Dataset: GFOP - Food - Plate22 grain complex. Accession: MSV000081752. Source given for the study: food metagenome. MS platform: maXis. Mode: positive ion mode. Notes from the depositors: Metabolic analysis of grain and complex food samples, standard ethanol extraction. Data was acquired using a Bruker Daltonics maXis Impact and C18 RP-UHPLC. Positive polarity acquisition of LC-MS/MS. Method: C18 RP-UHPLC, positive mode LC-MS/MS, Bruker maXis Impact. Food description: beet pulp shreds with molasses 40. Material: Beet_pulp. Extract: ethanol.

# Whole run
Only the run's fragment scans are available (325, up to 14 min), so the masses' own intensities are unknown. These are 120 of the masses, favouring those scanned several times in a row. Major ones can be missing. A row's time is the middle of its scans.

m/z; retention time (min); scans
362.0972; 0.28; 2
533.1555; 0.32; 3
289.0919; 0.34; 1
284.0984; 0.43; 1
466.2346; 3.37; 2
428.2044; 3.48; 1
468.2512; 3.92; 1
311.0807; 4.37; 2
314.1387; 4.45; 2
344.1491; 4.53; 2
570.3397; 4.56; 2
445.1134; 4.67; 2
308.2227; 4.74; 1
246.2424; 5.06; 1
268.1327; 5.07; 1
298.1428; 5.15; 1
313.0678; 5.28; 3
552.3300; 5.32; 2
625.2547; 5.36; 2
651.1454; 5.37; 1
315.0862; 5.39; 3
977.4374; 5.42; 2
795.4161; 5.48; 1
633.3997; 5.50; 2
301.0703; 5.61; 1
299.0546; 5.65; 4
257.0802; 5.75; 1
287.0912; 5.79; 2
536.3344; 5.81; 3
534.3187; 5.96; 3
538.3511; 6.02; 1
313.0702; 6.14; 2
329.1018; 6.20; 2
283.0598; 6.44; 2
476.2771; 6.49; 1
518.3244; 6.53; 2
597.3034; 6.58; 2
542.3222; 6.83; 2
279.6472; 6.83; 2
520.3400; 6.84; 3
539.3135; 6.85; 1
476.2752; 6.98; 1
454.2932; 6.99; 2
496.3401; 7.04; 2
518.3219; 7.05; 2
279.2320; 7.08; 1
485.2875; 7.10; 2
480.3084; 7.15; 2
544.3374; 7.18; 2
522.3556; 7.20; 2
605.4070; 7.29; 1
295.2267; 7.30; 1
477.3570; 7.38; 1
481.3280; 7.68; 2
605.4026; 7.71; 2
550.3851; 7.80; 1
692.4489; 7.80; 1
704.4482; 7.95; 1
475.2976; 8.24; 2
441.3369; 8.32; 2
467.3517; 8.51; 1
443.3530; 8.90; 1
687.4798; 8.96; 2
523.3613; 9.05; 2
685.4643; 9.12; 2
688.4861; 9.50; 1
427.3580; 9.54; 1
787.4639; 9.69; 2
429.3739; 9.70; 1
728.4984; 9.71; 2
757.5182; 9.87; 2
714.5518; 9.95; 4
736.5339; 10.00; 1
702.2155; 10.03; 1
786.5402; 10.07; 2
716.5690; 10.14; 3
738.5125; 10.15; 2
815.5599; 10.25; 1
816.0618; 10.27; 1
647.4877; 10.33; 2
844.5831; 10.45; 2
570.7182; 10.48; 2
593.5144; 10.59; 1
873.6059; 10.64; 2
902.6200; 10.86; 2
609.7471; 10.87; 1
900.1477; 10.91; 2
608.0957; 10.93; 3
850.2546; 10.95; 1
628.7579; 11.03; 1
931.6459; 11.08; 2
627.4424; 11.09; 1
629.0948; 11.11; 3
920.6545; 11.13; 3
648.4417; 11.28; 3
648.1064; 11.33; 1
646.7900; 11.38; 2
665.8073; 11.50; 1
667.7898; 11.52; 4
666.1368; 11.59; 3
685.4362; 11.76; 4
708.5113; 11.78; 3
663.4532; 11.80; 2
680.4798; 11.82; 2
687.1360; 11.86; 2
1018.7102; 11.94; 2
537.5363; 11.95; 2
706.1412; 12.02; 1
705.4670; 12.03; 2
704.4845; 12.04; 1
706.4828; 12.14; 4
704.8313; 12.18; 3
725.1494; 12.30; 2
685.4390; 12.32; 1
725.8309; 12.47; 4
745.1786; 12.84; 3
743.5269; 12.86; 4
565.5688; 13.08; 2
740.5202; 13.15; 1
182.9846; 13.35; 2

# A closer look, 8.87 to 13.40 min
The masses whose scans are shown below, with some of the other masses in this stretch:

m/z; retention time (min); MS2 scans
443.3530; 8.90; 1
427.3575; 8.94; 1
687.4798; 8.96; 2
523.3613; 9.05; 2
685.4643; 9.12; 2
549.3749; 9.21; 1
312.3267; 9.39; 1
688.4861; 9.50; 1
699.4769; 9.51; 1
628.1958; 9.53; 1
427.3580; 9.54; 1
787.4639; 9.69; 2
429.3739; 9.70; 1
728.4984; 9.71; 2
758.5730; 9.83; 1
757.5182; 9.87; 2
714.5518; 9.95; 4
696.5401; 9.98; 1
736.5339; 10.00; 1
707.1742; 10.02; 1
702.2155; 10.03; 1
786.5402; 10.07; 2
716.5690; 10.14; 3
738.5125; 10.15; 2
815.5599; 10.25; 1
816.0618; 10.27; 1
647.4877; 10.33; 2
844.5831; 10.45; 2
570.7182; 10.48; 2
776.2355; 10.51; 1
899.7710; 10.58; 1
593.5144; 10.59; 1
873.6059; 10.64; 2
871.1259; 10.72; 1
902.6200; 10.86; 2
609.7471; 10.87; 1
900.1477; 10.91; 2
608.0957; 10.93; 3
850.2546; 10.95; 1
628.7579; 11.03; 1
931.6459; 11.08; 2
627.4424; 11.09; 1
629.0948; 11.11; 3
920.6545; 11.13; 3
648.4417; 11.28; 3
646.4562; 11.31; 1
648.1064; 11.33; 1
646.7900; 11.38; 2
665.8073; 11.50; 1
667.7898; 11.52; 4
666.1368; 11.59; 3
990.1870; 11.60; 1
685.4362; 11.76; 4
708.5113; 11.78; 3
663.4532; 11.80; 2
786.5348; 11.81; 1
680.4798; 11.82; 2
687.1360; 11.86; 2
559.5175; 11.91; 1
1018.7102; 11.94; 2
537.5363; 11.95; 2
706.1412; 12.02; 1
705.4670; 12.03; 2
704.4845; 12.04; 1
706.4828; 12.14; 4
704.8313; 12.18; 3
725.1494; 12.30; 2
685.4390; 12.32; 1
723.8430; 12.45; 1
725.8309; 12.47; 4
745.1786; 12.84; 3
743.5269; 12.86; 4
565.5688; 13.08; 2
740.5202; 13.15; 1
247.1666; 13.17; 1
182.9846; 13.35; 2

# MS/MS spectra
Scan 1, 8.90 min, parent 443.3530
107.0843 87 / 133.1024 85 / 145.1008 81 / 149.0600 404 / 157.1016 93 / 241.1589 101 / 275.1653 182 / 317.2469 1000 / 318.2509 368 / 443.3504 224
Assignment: Best ion formula, uncertain: C29H47O3+.
Annotated peaks: m/z 145.1008 C11H13+; m/z 149.0600 C9H9O2+; m/z 157.1016 C12H13+; m/z 241.1589 C17H21O+; m/z 317.2469 C21H33O2+; m/z 443.3504 C29H47O3+ (precursor)

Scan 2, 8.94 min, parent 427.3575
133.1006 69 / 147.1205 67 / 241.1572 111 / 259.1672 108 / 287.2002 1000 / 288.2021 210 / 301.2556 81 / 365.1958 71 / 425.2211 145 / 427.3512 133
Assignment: Candidate ion formulas, none certain: C29H47O2+, score 0.27.

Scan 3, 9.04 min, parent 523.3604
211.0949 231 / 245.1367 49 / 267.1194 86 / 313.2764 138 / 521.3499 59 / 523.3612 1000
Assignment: Best ion formula, uncertain: C28H52NaO7+.
Annotated peaks: m/z 211.0949 C9H16NaO4+; m/z 245.1367 C10H22NaO5+; m/z 267.1194 C12H20NaO5+; m/z 523.3612 C28H52NaO7+ (precursor)

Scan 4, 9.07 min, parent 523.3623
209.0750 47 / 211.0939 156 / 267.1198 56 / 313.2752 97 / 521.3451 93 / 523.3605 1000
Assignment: Best ion formula, uncertain: C28H52NaO7+.

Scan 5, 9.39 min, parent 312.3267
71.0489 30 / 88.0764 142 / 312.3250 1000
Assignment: C20H42NO+; most likely C20H41NO as [M+H]+. No structure assigned.
Annotated peaks: m/z 71.0489 C4H7O+; m/z 88.0764 C4H10NO+; m/z 312.3250 C20H42NO+ (precursor)
Possible structures for C20H41NO [M+H]+ (probability): N-hexadecylbutanamide, CCCCCCCCCCCCCCCCNC(=O)CCC (46%); other (54%)

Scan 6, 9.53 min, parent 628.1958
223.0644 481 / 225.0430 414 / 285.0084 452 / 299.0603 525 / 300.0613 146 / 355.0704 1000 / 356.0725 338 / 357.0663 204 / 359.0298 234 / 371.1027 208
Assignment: Likely siloxane background ion.

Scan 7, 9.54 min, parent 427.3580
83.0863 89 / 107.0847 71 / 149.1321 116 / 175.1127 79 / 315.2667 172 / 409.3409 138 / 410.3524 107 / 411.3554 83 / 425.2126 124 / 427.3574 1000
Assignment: Best ion formula, uncertain: C29H47O2+.

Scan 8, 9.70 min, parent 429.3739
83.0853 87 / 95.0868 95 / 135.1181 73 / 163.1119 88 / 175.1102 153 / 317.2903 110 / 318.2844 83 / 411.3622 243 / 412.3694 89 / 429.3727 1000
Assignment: Best ion formula, uncertain: C29H49O2+.

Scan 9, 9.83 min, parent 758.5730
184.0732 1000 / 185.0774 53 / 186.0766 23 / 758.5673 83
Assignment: Lipid: PC 34:2 (C42H80NO8P, [M+H]+).
Annotated peaks: m/z 184.0732 C5H15NO4P+; m/z 758.5673 C42H81NO8P+ (precursor)

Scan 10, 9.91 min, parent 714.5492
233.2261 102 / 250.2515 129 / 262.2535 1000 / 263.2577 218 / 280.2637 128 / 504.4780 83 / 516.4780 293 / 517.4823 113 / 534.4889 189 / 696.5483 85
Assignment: Tentatively the lipid HexCer 34:2;O3 (C40H75NO9, [M+H]+).
Annotated peaks: m/z 233.2261 C17H29+; m/z 262.2535 C18H32N+; m/z 280.2637 C18H34NO+; m/z 504.4780 C33H62NO2+; m/z 516.4780 C34H62NO2+; m/z 534.4889 C34H64NO3+

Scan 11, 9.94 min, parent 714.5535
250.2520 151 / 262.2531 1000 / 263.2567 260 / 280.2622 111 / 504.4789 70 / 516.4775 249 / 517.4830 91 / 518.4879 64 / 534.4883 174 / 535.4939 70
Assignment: Tentatively the lipid HexCer 34:2;O3 (C40H75NO9, [M+H]+).
Annotated peaks: m/z 250.2520 C17H32N+; m/z 262.2531 C18H32N+; m/z 504.4789 C33H62NO2+; m/z 516.4775 C34H62NO2+; m/z 534.4883 C34H64NO3+

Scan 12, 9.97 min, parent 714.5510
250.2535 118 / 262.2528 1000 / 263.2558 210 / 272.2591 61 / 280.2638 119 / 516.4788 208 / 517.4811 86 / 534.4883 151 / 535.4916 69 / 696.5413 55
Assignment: Tentatively the lipid HexCer 34:2;O3 (C40H75NO9, [M+H]+).
Annotated peaks: m/z 250.2535 C17H32N+; m/z 262.2528 C18H32N+; m/z 272.2591 C16H34NO2+; m/z 280.2638 C18H34NO+; m/z 516.4788 C34H62NO2+; m/z 534.4883 C34H64NO3+; m/z 696.5413 C40H74NO8+ (H2O lost)

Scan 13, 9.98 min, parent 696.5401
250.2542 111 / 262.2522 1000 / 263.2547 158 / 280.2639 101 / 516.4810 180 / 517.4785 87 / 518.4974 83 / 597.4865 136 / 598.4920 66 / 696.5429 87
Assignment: Elutes with scan 10, and together they fit one molecule, C40H75NO9, as [M+H]+ there and [M+H-H2O]+ here. The ion is then C40H74NO8+.
Annotated peaks: m/z 262.2522 C18H32N+; m/z 280.2639 C18H34NO+; m/z 517.4785 C38H61+; m/z 597.4865 C39H65O4+; m/z 696.5429 C40H74NO8+ (precursor)

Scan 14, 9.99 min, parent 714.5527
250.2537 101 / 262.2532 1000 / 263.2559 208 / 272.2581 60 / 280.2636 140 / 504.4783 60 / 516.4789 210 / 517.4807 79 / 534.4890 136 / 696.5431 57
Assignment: Tentatively the lipid HexCer 34:2;O3 (C40H75NO9, [M+H]+).
Annotated peaks: m/z 250.2537 C17H32N+; m/z 262.2532 C18H32N+; m/z 272.2581 C16H34NO2+; m/z 280.2636 C18H34NO+; m/z 504.4783 C33H62NO2+; m/z 516.4789 C34H62NO2+; m/z 534.4890 C34H64NO3+; m/z 696.5431 C40H74NO8+ (H2O lost)

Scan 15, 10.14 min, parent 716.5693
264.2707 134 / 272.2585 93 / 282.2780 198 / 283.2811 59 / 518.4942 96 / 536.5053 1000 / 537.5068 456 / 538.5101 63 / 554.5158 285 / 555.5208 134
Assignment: C40H78NO9+; most likely C40H77NO9 as [M+H]+. No structure assigned. Class: Sphingolipids.
Annotated peaks: m/z 272.2585 C16H34NO2+; m/z 518.4942 C34H64NO2+; m/z 536.5053 C34H66NO3+; m/z 554.5158 C34H68NO4+

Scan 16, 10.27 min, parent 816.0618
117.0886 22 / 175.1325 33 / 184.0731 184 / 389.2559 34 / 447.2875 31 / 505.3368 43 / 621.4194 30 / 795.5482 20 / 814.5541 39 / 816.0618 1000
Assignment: Not annotated.

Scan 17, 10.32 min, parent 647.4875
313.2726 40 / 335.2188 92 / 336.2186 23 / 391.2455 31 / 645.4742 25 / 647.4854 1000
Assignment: C37H68NaO7+; most likely C37H68O7 as [M+Na]+. No structure assigned.
Annotated peaks: m/z 313.2726 C19H37O3+; m/z 335.2188 C18H32NaO4+; m/z 391.2455 C21H36NaO5+; m/z 647.4854 C37H68NaO7+ (precursor)

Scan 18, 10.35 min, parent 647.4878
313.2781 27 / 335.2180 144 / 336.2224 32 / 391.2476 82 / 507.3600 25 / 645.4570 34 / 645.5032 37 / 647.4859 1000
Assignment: Best ion formula, uncertain: C37H68NaO7+. This scan alone may not settle the call.

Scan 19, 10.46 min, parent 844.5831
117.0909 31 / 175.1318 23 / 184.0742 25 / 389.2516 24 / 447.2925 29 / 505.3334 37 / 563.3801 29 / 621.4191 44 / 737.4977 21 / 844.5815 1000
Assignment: Precursor ion composition C49H83NO8P+; no structure assigned.
Annotated peaks: m/z 117.0909 C6H13O2+; m/z 184.0742 C5H15NO4P+; m/z 447.2925 C33H37N+•; m/z 505.3334 C29H48NO4P+•; m/z 844.5815 C49H83NO8P+ (precursor)

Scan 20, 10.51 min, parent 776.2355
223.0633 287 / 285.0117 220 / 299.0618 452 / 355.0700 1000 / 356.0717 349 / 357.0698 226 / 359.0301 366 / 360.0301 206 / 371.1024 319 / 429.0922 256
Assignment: Likely siloxane background ion.

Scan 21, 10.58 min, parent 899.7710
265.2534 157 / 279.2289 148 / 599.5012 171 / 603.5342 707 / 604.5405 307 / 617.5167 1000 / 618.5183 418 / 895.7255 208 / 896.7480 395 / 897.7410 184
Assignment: Best ion formula, uncertain: C57H103O7+.

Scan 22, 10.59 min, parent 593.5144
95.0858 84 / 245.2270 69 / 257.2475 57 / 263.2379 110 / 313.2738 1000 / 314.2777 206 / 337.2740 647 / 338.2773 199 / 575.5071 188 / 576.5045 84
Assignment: Best ion formula, uncertain: C37H69O5+.
Annotated peaks: m/z 95.0858 C7H11+; m/z 245.2270 C18H29+; m/z 257.2475 C16H33O2+; m/z 263.2379 C18H31O+; m/z 313.2738 C19H37O3+; m/z 337.2740 C21H37O3+

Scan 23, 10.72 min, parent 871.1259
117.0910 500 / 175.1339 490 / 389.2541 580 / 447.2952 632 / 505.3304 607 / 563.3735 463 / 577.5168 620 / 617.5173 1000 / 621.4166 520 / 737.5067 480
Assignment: Small ions: 117.0910 C6H13O2+.

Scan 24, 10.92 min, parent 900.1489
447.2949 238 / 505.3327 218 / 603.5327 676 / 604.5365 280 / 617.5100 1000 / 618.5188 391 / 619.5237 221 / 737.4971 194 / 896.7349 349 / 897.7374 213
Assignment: Unassigned.

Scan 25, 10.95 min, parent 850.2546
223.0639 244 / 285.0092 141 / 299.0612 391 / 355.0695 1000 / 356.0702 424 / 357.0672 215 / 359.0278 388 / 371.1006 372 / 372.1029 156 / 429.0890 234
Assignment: Likely siloxane background ion.

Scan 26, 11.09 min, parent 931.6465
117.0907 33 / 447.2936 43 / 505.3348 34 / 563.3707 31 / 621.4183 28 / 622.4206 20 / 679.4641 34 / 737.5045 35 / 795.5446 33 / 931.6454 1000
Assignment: Small ions: 117.0907 C6H13O2+.

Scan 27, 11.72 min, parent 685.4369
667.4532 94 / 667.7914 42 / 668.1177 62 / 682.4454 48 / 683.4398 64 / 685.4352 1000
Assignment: Best ion formula, uncertain: C37H67O7P2+. This scan alone may not settle the call.

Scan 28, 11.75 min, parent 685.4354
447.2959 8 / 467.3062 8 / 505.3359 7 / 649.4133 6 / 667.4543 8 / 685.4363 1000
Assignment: The ion is C42H63NaO4P+. This ion alone may not settle the call.

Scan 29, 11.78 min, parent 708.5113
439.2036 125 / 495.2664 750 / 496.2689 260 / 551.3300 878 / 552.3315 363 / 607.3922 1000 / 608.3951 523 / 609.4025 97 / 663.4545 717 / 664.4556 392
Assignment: Candidate ion formulas, none certain: C44H71NO4P+, score 0.13. Precursor loses C2H7N to 663.4545.

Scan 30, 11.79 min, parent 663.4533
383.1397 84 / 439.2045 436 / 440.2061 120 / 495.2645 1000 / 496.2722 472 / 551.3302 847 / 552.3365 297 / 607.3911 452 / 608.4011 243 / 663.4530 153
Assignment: Putatively Tris(2,4-di-tert-butylphenyl)phosphate (C42H63O4P, [M+H]+): CC(C)(C)c1ccc(OP(=O)(Oc2ccc(C(C)(C)C)cc2C(C)(C)C)Oc2ccc(C(C)(C)C)cc2C(C)(C)C)c(C(C)(C)C)c1.
Annotated peaks: m/z 383.1397 C22H24O4P+; m/z 439.2045 C26H32O4P+; m/z 495.2645 C30H40O4P+; m/z 496.2722 C30H41O4P+•; m/z 551.3302 C34H48O4P+; m/z 607.3911 C38H56O4P+ (C4H8 lost); m/z 608.4011 C38H57O4P+•; m/z 663.4530 C42H64O4P+ (precursor)

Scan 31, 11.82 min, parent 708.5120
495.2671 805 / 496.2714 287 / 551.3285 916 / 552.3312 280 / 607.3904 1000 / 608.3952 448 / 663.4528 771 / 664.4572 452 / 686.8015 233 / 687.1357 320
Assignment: Candidate ion formulas, none certain: C44H71NO4P+, score 0.10. Precursor loses C2H7N to 663.4528.

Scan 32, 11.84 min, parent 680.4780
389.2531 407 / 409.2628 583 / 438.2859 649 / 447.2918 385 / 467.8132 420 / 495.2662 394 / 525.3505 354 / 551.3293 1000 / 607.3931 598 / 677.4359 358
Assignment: Elutes with scan 30, and together they fit one molecule, C42H63O4P, as [M+H]+ there and [M+NH4]+ here. That would make the ion C42H67NO4P+.

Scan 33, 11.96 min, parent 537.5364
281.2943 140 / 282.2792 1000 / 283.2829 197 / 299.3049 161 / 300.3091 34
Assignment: Tentatively N-[2-(hexadecanoylamino)ethyl]hexadecanamide, CCCCCCCCCCCCCCCC(=O)NCCNC(=O)CCCCCCCCCCCCCCC or a related isomer (C34H68N2O2, [M+H]+). Class: Fatty Acyls.
Annotated peaks: m/z 281.2943 C18H37N2+; m/z 282.2792 C18H36NO+; m/z 299.3049 C18H39N2O+

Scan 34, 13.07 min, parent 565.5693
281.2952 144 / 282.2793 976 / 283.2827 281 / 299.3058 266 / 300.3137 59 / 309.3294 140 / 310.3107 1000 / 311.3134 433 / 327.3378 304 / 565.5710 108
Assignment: Likely N-[2-(hexadecanoylamino)ethyl]octadecanamide, CCCCCCCCCCCCCCCCCC(=O)NCCNC(=O)CCCCCCCCCCCCCCC or a close isomer (C36H72N2O2, [M+H]+).
Annotated peaks: m/z 281.2952 C18H37N2+; m/z 282.2793 C18H36NO+; m/z 299.3058 C18H39N2O+; m/z 310.3107 C20H40NO+; m/z 327.3378 C20H43N2O+; m/z 565.5710 C36H73N2O2+ (precursor)

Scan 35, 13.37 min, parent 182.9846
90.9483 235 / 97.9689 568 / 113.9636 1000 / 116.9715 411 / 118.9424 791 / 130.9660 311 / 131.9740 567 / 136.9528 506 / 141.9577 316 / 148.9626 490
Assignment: Likely inorganic or metal-containing ion.

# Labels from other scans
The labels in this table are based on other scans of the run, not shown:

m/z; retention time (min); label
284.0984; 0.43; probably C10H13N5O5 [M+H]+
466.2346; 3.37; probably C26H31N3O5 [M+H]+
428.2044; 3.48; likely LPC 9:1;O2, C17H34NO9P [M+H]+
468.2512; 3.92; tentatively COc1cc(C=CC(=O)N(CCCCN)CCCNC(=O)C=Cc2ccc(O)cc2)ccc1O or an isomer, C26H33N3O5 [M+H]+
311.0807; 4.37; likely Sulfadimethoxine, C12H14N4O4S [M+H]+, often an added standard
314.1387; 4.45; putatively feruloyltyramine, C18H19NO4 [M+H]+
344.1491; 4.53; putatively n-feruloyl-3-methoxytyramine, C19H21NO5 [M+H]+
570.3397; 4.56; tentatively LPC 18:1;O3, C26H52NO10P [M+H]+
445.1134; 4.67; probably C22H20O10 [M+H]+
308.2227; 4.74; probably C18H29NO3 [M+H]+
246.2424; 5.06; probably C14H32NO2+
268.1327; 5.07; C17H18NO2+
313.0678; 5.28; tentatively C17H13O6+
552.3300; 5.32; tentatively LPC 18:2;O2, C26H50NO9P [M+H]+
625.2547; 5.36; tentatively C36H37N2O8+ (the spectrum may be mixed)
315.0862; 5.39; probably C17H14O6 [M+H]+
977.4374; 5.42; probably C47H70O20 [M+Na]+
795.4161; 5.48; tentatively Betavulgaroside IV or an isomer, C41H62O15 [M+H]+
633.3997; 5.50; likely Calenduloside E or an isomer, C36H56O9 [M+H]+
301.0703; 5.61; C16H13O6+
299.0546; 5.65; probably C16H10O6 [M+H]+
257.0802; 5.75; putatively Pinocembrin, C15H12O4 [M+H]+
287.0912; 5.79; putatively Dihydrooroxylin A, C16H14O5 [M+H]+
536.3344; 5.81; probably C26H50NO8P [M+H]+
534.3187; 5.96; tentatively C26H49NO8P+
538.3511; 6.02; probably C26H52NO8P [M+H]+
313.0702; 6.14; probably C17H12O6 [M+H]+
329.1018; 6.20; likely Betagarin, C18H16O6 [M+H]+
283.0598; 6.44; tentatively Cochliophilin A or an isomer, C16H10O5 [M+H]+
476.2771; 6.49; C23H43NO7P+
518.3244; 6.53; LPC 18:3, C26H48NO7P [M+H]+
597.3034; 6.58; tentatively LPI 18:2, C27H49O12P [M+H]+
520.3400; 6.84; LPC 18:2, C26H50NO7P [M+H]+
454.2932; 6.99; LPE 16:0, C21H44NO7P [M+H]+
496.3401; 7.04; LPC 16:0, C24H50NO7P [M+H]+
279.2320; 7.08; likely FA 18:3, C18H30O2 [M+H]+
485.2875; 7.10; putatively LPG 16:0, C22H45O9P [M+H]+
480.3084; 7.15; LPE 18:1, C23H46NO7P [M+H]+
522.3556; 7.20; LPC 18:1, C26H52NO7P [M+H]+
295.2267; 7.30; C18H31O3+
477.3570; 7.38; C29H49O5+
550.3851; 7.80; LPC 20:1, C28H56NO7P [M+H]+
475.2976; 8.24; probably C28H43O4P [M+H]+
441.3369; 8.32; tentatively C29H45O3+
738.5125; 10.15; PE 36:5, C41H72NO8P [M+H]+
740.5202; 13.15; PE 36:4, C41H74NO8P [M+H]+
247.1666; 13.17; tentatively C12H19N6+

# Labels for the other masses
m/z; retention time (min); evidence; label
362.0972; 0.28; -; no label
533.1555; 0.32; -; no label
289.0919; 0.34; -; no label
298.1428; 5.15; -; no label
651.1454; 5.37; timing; probably [2M+Na]+ of the molecule that gives 315.0862 (C17H14O6)
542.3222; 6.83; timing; probably [M+Na]+ of the molecule that gives 520.3400 (LPC 18:2)
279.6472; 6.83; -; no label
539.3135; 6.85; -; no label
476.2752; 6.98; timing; probably [M+Na]+ of the molecule that gives 454.2932 (LPE 16:0)
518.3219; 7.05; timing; probably [M+Na]+ of the molecule that gives 496.3401 (LPC 16:0)
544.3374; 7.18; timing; probably [M+Na]+ of the molecule that gives 522.3556 (LPC 18:1)
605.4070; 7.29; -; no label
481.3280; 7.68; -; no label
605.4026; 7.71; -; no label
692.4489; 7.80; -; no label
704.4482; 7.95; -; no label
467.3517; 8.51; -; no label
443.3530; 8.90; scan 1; tentatively C29H47O3+
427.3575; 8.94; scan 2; no label
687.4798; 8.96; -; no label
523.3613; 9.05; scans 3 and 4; tentatively C28H52NaO7+
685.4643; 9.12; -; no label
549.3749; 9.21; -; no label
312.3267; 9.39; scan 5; probably C20H41NO [M+H]+
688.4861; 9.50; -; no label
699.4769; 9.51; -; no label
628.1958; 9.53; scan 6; probably a siloxane background ion
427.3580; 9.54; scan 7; tentatively C29H47O2+
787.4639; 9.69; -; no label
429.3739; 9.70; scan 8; tentatively C29H49O2+
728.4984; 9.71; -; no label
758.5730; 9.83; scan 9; PC 34:2, C42H80NO8P [M+H]+
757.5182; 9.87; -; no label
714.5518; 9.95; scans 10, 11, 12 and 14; tentatively HexCer 34:2;O3, C40H75NO9 [M+H]+
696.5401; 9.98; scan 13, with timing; probably [M+H-H2O]+ of the molecule that gives 714.5518 (tentatively HexCer 34:2;O3)
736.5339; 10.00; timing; probably [M+Na]+ of the molecule that gives 714.5518 (tentatively HexCer 34:2;O3)
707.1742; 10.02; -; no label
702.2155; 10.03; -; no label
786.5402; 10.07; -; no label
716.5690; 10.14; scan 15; probably C40H77NO9 [M+H]+
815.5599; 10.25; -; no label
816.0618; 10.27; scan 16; no label
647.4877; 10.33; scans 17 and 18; probably C37H68O7 [M+Na]+
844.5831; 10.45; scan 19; C49H83NO8P+
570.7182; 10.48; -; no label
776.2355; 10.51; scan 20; probably a siloxane background ion
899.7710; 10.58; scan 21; tentatively C57H103O7+
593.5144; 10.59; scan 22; tentatively C37H69O5+
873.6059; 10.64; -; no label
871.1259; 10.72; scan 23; no label
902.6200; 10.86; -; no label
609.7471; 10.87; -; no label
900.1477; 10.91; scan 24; no label
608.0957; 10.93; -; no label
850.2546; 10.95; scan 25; probably a siloxane background ion
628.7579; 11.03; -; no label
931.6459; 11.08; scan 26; no label
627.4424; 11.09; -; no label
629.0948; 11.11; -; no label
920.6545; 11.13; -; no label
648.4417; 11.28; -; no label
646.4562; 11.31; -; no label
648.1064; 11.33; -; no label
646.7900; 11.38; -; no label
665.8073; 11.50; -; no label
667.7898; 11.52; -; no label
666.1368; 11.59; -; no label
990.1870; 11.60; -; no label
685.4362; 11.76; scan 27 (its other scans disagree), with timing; tentatively C37H67O7P2+, though it may just be [M+Na]+ of the molecule that gives 663.4532 (putatively Tris(2,4-di-tert-butylphenyl)phosphate), usually a lab contaminant
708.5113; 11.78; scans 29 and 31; no label
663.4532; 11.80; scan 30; putatively Tris(2,4-di-tert-butylphenyl)phosphate, C42H63O4P [M+H]+, usually a lab contaminant
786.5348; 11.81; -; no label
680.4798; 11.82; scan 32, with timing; probably [M+NH4]+ of the molecule that gives 663.4532 (putatively Tris(2,4-di-tert-butylphenyl)phosphate), usually a lab contaminant
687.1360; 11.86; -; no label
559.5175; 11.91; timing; probably [M+Na]+ of the molecule that gives 537.5363 (tentatively N-[2-(hexadecanoylamino)ethyl]hexadecanamide or an isomer), usually a lab contaminant
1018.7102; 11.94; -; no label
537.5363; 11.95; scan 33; tentatively N-[2-(hexadecanoylamino)ethyl]hexadecanamide or an isomer, C34H68N2O2 [M+H]+, usually a lab contaminant
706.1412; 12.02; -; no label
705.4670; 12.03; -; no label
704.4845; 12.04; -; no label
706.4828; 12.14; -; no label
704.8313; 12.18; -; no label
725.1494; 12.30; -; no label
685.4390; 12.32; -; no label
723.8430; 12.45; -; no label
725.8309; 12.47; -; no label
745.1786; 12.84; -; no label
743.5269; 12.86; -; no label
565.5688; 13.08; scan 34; likely N-[2-(hexadecanoylamino)ethyl]octadecanamide or an isomer, C36H72N2O2 [M+H]+, usually a lab contaminant
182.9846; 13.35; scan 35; probably an inorganic or metal-containing ion

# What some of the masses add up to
- At 5.39 min, 2 masses probably come from one molecule, C17H14O6: 315.0862 [M+H]+ and 651.1454 [2M+Na]+.
- At 6.84 min, 2 masses probably come from one molecule, LPC 18:2 (C26H50NO7P): 520.3400 [M+H]+ and 542.3222 [M+Na]+.
- At 6.99 min, 2 masses probably come from one molecule, LPE 16:0 (C21H44NO7P): 454.2932 [M+H]+ and 476.2752 [M+Na]+.
- At 7.04 min, 2 masses probably come from one molecule, LPC 16:0 (C24H50NO7P): 496.3401 [M+H]+ and 518.3219 [M+Na]+.
- At 7.20 min, 2 masses probably come from one molecule, LPC 18:1 (C26H52NO7P): 522.3556 [M+H]+ and 544.3374 [M+Na]+.
- At 9.95 min, 3 masses probably come from one molecule, tentatively HexCer 34:2;O3 (C40H75NO9): 714.5518 [M+H]+, 736.5339 [M+Na]+ and 696.5401 [M+H-H2O]+.
- At 11.80 min, 2 masses probably come from one molecule, putatively Tris(2,4-di-tert-butylphenyl)phosphate (C42H63O4P), usually a lab contaminant: 663.4532 [M+H]+ and 680.4798 [M+NH4]+.
- At 11.95 min, 2 masses probably come from one molecule, tentatively N-[2-(hexadecanoylamino)ethyl]hexadecanamide or an isomer (C34H68N2O2), usually a lab contaminant: 537.5363 [M+H]+ and 559.5175 [M+Na]+.